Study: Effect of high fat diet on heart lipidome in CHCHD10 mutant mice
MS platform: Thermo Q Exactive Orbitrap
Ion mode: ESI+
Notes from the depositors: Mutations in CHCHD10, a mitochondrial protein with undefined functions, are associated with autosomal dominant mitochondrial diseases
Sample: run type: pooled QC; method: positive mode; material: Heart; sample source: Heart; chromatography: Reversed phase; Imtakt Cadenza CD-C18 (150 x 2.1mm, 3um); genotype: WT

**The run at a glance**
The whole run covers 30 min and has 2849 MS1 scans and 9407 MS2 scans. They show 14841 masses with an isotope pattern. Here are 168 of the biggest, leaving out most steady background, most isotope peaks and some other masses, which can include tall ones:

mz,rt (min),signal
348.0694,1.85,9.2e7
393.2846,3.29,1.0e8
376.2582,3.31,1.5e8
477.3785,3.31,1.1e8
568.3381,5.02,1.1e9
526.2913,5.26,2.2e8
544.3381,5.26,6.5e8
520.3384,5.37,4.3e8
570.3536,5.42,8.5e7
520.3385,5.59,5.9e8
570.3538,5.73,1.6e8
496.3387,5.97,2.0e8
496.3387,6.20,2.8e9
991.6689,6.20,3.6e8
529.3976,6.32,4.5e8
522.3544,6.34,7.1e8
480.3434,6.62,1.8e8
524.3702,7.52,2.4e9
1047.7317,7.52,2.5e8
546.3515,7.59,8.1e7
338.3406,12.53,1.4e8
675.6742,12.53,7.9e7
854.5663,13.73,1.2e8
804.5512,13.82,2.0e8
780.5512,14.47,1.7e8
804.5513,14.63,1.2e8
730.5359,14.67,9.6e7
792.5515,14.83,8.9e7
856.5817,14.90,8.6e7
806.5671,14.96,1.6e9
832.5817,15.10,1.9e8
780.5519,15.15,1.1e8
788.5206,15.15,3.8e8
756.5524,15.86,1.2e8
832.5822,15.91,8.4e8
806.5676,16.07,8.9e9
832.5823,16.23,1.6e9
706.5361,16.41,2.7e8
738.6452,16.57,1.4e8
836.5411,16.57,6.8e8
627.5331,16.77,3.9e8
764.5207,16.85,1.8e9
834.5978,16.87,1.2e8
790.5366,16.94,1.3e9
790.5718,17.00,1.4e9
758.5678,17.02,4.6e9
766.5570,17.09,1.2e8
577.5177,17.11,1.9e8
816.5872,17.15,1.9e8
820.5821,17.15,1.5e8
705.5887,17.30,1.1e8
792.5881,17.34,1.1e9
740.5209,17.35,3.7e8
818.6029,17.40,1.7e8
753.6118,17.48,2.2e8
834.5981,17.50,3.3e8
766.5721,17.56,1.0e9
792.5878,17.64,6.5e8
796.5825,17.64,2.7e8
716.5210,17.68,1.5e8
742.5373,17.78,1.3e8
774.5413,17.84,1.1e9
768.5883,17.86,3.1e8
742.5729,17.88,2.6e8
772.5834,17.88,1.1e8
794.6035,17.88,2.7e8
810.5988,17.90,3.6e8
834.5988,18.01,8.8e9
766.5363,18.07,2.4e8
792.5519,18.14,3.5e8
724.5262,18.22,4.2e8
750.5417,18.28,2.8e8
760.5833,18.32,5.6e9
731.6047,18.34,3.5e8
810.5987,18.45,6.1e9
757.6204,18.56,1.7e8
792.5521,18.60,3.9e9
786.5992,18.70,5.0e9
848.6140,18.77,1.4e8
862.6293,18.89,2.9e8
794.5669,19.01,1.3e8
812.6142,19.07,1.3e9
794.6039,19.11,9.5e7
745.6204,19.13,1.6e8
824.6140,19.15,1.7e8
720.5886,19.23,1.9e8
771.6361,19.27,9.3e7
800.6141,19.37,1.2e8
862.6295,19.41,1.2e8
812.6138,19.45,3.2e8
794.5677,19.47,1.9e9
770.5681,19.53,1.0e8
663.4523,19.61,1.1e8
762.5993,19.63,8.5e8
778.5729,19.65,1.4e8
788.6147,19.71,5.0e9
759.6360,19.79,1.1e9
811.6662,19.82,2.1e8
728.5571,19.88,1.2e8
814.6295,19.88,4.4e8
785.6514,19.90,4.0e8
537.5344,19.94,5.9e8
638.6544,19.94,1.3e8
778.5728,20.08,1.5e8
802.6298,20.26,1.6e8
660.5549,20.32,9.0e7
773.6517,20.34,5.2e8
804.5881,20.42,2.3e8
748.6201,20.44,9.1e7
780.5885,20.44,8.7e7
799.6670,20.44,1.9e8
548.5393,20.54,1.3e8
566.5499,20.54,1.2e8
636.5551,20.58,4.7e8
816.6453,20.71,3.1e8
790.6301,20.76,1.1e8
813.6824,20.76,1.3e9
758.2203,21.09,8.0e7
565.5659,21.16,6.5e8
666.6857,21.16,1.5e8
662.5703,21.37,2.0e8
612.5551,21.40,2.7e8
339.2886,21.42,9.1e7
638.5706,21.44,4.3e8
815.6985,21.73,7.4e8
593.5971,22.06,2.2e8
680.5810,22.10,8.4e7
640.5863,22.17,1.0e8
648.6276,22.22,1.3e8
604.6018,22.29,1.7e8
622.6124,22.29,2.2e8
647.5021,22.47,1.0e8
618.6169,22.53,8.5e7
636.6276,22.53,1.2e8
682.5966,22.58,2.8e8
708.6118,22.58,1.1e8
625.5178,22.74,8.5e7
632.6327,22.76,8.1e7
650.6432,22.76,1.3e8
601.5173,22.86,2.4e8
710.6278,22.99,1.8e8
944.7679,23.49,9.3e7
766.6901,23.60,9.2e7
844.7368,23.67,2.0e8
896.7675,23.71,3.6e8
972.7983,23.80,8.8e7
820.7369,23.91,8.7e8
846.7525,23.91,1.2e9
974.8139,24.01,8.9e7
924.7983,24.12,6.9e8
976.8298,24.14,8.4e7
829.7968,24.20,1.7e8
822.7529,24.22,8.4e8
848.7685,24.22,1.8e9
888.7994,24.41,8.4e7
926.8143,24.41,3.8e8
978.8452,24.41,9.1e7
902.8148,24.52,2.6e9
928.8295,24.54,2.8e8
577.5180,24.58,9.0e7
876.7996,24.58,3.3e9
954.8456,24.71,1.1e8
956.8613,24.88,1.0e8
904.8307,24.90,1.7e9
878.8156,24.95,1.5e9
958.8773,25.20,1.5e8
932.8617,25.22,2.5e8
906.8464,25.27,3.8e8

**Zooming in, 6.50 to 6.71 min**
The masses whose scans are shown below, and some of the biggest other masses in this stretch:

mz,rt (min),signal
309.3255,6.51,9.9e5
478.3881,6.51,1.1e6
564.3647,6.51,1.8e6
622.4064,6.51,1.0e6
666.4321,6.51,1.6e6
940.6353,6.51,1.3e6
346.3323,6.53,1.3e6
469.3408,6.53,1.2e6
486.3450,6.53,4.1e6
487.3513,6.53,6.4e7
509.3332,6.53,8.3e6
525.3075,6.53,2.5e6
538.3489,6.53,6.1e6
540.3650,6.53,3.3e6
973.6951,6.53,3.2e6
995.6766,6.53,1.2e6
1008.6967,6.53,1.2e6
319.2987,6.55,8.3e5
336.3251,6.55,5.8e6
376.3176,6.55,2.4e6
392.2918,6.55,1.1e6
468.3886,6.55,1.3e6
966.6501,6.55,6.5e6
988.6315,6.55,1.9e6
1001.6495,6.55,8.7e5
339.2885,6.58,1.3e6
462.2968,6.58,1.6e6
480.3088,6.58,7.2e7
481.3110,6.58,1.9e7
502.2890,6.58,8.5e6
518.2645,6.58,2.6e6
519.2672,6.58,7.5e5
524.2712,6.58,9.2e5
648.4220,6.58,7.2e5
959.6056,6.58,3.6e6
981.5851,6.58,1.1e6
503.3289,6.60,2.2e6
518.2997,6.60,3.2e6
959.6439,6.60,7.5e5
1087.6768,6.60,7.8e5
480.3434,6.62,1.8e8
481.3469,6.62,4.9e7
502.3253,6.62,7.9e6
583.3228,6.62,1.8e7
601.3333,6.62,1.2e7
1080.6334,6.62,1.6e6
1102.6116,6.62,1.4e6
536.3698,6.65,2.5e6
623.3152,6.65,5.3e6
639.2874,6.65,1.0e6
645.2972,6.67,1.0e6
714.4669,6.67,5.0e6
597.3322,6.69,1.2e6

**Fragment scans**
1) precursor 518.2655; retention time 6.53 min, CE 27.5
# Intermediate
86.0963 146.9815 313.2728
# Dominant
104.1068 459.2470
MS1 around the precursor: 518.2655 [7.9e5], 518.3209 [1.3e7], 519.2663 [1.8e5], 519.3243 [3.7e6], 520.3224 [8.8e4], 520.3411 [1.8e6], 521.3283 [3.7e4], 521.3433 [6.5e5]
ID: By mass alone: 104.1068 C5H14NO+, 86.0963 C5H12N+. The spectrum may be mixed.

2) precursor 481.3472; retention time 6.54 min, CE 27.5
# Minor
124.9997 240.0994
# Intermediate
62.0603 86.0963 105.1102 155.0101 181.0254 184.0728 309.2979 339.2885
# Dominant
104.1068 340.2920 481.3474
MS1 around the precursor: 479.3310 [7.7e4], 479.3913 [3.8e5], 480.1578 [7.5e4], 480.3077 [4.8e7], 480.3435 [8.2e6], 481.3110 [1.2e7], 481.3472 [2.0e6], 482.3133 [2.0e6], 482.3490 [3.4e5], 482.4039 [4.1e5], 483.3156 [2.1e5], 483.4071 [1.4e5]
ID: Ion formula C24H51NO6P+; adduct and structure open. What was isolated is the M+1 isotope of that ion. The spectrum may be mixed.

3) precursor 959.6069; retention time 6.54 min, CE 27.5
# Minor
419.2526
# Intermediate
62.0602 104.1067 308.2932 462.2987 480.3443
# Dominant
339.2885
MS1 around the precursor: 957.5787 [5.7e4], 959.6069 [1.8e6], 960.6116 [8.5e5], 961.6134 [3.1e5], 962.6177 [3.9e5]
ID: Ion formula C46H93N2O14P2+; adduct and structure open. (p = 0.94).
Annotated peaks:
- 480.3443 = C24H51NO6P+
- 339.2885 = C21H39O3+
- 308.2932 = C20H38NO+
- 104.1067 = C5H14NO+
- 62.0602 = C2H8NO+

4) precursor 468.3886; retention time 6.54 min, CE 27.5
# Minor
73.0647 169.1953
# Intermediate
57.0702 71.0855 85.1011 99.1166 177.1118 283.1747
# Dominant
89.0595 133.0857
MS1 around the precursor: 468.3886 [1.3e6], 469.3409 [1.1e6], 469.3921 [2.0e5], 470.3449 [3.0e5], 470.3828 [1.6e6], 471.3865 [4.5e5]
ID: Tentatively Hexaethylene glycol monododecyl ether, CCCCCCCCCCCCOCCOCCOCCOCCOCCOCCO or a related isomer (C24H50O7, [M+NH4]+). (p = 0.57). Likely class: Organooxygen compounds.
Annotated peaks:
- 283.1747 = C12H27O7+
- 169.1953 = C12H25+
- 99.1166 = C7H15+
- 85.1011 = C6H13+
- 73.0647 = C4H9O+
- 71.0855 = C5H11+
- 57.0702 = C4H9+

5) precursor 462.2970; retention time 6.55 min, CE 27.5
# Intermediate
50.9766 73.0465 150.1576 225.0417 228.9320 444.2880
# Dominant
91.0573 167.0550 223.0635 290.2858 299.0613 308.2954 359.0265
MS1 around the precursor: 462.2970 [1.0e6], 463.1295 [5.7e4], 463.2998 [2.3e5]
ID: Likely siloxane background ion. (p = 0.95)

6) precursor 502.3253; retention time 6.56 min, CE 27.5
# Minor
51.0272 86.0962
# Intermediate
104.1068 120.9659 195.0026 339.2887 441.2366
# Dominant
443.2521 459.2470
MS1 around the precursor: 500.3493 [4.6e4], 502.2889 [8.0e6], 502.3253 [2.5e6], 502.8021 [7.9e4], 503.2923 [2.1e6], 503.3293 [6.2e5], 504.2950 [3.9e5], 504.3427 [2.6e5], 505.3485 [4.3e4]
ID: Ion formula C24H50NNaO6P+; adduct and structure open. Much of the strong signal is not assigned to this ion. The spectrum may be mixed.

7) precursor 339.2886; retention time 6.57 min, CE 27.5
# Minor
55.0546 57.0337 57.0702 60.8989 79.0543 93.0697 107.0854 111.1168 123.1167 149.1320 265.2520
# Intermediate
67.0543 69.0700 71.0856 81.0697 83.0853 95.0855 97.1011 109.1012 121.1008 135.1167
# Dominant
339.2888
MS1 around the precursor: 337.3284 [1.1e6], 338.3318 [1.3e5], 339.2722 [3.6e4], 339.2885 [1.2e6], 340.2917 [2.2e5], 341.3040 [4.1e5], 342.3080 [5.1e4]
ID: Ion formula C21H39O3+; adduct and structure open. (p = 1.00). Likely class: Glycerolipids.
Annotated peaks:
- 339.2888 = C21H39O3+ precursor
- 265.2520 = C18H33O+ loss of C3H6O2
- 149.1320 = C11H17+
- 135.1167 = C10H15+
- 123.1167 = C9H15+
- 121.1008 = C9H13+
- 111.1168 = C8H15+
- 109.1012 = C8H13+
- 107.0854 = C8H11+
- 97.1011 = C7H13+
- 95.0855 = C7H11+
- 93.0697 = C7H9+
- 83.0853 = C6H11+
- 81.0697 = C6H9+
- 79.0543 = C6H7+
- 71.0856 = C5H11+
- 69.0700 = C5H9+
- 67.0543 = C5H7+
- 57.0702 = C4H9+
- 57.0337 = C3H5O+
- 55.0546 = C4H7+

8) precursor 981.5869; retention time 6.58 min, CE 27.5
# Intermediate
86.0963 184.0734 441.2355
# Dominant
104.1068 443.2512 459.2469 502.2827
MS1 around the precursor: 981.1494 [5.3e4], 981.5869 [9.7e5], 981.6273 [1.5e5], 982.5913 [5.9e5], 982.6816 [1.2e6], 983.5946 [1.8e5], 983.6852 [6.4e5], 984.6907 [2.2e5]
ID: By mass alone: 104.1068 C5H14NO+, 86.0963 C5H12N+.

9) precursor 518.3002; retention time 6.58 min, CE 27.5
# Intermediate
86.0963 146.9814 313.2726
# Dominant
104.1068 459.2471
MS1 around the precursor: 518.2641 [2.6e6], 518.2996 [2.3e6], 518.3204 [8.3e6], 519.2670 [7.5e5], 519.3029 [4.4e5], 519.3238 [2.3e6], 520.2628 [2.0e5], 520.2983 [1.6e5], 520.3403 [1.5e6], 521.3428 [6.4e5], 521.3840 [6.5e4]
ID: Comes out with scan 6, and the two masses fit one molecule, C24H50NO6P, as [M+Na]+ there and [M+K]+ here. Going by this scan only: By mass alone: 104.1068 C5H14NO+, 86.0963 C5H12N+. The spectrum may be mixed.

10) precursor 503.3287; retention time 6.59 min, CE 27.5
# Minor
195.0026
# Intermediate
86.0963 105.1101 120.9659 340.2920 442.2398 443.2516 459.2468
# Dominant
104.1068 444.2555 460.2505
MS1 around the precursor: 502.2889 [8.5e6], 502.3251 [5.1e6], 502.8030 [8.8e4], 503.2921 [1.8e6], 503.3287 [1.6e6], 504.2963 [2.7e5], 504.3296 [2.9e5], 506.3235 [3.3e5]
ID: Ion formula C24H50NNaO6P+; adduct and structure open. What was isolated is the M+1 isotope of that ion. The spectrum may be mixed.

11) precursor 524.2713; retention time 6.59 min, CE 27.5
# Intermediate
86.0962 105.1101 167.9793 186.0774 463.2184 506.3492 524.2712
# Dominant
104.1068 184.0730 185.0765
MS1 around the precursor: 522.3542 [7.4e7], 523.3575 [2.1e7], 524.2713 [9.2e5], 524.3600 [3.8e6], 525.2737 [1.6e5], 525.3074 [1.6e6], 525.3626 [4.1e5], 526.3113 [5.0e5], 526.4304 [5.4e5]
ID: By mass alone: 104.1068 C5H14NO+, 86.0962 C5H12N+. The spectrum may be mixed.

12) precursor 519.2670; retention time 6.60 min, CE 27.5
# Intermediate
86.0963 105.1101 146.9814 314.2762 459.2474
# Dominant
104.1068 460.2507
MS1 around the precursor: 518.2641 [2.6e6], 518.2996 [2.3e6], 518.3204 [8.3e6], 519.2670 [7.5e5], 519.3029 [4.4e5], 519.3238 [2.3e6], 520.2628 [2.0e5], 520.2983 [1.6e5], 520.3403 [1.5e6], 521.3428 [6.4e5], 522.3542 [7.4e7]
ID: By mass alone: 104.1068 C5H14NO+, 86.0963 C5H12N+. The spectrum may be mixed.

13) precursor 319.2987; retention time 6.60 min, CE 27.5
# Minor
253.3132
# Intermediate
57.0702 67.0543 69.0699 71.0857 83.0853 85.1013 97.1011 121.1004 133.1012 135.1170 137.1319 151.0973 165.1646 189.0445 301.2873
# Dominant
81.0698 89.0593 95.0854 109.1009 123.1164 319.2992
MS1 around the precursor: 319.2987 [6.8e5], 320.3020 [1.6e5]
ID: Ion formula C22H39O+; adduct and structure open. (p = 0.99).
Annotated peaks:
- 319.2992 = C22H39O+ precursor
- 137.1319 = C10H17+
- 135.1170 = C10H15+
- 133.1012 = C10H13+
- 123.1164 = C9H15+
- 121.1004 = C9H13+
- 109.1009 = C8H13+
- 97.1011 = C7H13+
- 95.0854 = C7H11+
- 85.1013 = C6H13+
- 83.0853 = C6H11+
- 81.0698 = C6H9+
- 71.0857 = C5H11+
- 69.0699 = C5H9+
- 67.0543 = C5H7+
- 57.0702 = C4H9+

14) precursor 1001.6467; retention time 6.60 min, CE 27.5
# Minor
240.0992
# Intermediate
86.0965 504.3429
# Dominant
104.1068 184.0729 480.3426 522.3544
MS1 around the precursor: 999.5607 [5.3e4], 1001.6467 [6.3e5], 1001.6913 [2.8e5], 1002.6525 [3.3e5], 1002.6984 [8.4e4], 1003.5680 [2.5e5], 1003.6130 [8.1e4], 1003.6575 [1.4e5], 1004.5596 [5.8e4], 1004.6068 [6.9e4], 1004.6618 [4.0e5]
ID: By mass alone: 104.1068 C5H14NO+, 86.0965 C5H12N+.

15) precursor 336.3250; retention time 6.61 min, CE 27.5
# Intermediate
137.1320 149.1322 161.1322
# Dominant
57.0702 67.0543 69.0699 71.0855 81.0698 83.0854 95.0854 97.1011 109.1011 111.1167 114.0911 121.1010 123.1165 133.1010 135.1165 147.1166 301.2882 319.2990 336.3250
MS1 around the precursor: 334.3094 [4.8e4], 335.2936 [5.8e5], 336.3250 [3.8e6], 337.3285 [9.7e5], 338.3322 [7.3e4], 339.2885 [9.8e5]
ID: Ion C22H42NO+, likely [M+H]+ of C22H41NO; structure open. (p = 0.94).
Annotated peaks:
- 336.3250 = C22H42NO+ precursor
- 319.2990 = C22H39O+ loss of NH3
- 301.2882 = C22H37+ loss of H2O + NH3
- 161.1322 = C12H17+
- 149.1322 = C11H17+
- 147.1166 = C11H15+
- 137.1320 = C10H17+
- 135.1165 = C10H15+
- 133.1010 = C10H13+
- 123.1165 = C9H15+
- 121.1010 = C9H13+
- 114.0911 = C6H12NO+
- 111.1167 = C8H15+
- 109.1011 = C8H13+
- 97.1011 = C7H13+
- 95.0854 = C7H11+
- 83.0854 = C6H11+
- 81.0698 = C6H9+
- 71.0855 = C5H11+
- 69.0699 = C5H9+
- 67.0543 = C5H7+
- 57.0702 = C4H9+

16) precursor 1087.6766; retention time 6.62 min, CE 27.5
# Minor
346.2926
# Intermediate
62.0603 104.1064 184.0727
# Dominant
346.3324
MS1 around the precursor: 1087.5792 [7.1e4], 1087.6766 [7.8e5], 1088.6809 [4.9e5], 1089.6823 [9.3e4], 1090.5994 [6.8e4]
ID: By mass alone: 104.1064 C5H14NO+, 62.0603 C2H8NO+.

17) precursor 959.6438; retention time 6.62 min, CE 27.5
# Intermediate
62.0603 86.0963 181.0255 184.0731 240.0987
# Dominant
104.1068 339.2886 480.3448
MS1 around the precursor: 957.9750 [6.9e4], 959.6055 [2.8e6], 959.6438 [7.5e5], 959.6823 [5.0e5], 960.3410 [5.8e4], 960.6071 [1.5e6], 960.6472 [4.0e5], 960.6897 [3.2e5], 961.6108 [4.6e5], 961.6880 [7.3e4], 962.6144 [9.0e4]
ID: By mass alone: 104.1068 C5H14NO+, 86.0963 C5H12N+, 62.0603 C2H8NO+. The spectrum may be mixed.

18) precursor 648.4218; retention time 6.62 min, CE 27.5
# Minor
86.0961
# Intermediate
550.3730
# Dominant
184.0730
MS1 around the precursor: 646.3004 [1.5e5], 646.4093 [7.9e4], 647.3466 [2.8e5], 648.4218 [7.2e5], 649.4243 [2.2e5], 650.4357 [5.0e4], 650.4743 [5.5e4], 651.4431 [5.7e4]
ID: Ion C33H63NO9P+, likely [M+H-H2O]+ of C33H64NO10P; structure open. (p = 0.81). Likely class: Glycerophospholipids.
Annotated peaks:
- 86.0961 = C5H12N+

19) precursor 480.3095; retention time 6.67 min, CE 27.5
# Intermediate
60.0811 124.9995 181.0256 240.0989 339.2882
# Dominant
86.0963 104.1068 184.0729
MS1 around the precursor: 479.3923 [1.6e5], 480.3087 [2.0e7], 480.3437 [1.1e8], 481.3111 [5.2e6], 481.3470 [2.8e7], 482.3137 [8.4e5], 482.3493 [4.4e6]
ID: Ion formula C23H47NO7P+; adduct and structure open. (p = 1.00). Likely class: Glycerophospholipids.
Annotated peaks:
- 339.2882 = C21H39O3+
- 240.0989 = C8H19NO5P+
- 181.0256 = C5H10O5P+
- 124.9995 = C2H6O4P+
- 104.1068 = C5H14NO+
- 86.0963 = C5H12N+
- 60.0811 = C3H10N+

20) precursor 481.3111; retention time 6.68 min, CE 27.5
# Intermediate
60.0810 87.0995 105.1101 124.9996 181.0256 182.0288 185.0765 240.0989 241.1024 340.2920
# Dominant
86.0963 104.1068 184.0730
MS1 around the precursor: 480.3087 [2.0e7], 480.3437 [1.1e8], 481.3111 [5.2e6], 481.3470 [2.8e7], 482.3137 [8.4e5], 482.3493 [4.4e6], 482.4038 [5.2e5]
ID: Ion formula C23H47NO7P+; adduct and structure open. What was isolated is the M+1 isotope of that ion. (p = 0.98) The spectrum may be mixed.

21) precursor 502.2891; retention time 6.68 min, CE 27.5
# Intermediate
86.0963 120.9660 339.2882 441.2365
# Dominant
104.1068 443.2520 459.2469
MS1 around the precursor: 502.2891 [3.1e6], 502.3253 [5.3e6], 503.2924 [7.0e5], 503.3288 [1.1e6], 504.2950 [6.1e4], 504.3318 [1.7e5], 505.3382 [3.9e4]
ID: Appears at about the same time as scan 19, and together they fit one molecule, C23H46NO7P, as [M+H]+ there and [M+Na]+ here. Probably LPE 18:1, C23H46NO7P, as [M+Na]+. (p = 0.87) The spectrum may be mixed.
Annotated peaks:
- 459.2469 = C21H41NaO7P+ loss of C2H5N
- 443.2520 = C21H41NaO6P+ loss of C2H5NO
- 441.2365 = C21H39NaO6P+ loss of C2H7NO
- 339.2882 = C21H39O3+
- 104.1068 = C5H14NO+
- 86.0963 = C5H12N+

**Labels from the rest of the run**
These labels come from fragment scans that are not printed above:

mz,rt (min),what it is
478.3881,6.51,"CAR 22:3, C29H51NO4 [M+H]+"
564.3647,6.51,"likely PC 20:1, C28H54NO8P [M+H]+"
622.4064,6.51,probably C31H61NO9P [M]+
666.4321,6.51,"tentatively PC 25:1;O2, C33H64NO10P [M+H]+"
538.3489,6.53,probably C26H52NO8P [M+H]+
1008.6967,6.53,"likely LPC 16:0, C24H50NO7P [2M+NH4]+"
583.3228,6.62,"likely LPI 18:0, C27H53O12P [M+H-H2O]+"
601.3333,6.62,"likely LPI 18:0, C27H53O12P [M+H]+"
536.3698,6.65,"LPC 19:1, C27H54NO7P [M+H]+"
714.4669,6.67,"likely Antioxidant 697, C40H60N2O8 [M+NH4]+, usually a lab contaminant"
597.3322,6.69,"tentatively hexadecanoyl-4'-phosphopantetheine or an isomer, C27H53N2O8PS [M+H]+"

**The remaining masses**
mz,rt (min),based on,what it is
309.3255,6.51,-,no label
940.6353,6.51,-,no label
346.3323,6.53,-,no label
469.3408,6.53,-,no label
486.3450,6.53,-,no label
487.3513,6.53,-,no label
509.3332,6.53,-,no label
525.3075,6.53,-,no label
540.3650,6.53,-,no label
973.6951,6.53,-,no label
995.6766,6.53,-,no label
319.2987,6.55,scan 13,C22H39O+
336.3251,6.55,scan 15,probably C22H41NO [M+H]+
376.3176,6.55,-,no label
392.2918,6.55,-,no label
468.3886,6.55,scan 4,"tentatively Hexaethylene glycol monododecyl ether or an isomer, C24H50O7 [M+NH4]+, usually a lab contaminant"
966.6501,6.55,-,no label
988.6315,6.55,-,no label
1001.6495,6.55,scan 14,no label
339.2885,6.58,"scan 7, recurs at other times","C21H39O3+ (perhaps background, or a peak's tail)"
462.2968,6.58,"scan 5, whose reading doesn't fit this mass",no label
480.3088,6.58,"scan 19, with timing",probably [M+H]+ of the molecule that gives 502.2890 (likely LPE 18:1)
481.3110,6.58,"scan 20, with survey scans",probably an isotope peak of 480.3088
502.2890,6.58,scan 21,"likely LPE 18:1, C23H46NO7P [M+Na]+ (the spectrum may be mixed)"
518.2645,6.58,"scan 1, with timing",probably [M+K]+ of the molecule that gives 502.2890 (likely LPE 18:1)
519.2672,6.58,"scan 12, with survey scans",probably an isotope peak of 518.2645
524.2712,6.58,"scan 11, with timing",probably [M+2Na-H]+ of the molecule that gives 502.2890 (likely LPE 18:1)
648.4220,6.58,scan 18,probably C33H64NO10P [M+H-H2O]+
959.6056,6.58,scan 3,C46H93N2O14P2+
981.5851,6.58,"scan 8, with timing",probably [2M+Na]+ of the molecule that gives 502.2890 (likely LPE 18:1)
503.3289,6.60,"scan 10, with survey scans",probably an isotope peak of 502.3253
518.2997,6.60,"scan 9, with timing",probably [M+K]+ of the molecule that gives 502.3253 (C24H50NO6P)
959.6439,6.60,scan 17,no label
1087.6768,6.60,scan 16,no label
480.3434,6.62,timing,probably [M+H]+ of the molecule that gives 502.3253 (C24H50NO6P)
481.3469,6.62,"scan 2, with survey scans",probably an isotope peak of 480.3434
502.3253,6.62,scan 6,"probably C24H50NNaO6P+ (the spectrum may be mixed), which with 480.3434 and 518.2997 fits [M+Na]+ of C24H50NO6P"
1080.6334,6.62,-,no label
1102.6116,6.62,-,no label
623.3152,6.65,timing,probably [M+Na]+ of the molecule that gives 601.3333 (likely LPI 18:0)
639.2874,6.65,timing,probably [M+K]+ of the molecule that gives 601.3333 (likely LPI 18:0)
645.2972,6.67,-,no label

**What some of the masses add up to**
- At 6.58 min, 5 masses probably come from one molecule, likely LPE 18:1 (C23H46NO7P): 502.2890 [M+Na]+, 480.3088 [M+H]+, 518.2645 [M+K]+, 524.2712 [M+2Na-H]+ and 981.5851 [2M+Na]+.
- At 6.62 min, 3 masses probably come from one molecule, likely LPI 18:0 (C27H53O12P): 601.3333 [M+H]+, 623.3152 [M+Na]+ and 639.2874 [M+K]+.
- At 6.62 min, 3 masses probably come from one molecule, C24H50NO6P: 502.3253 [M+Na]+, 480.3434 [M+H]+ and 518.2997 [M+K]+.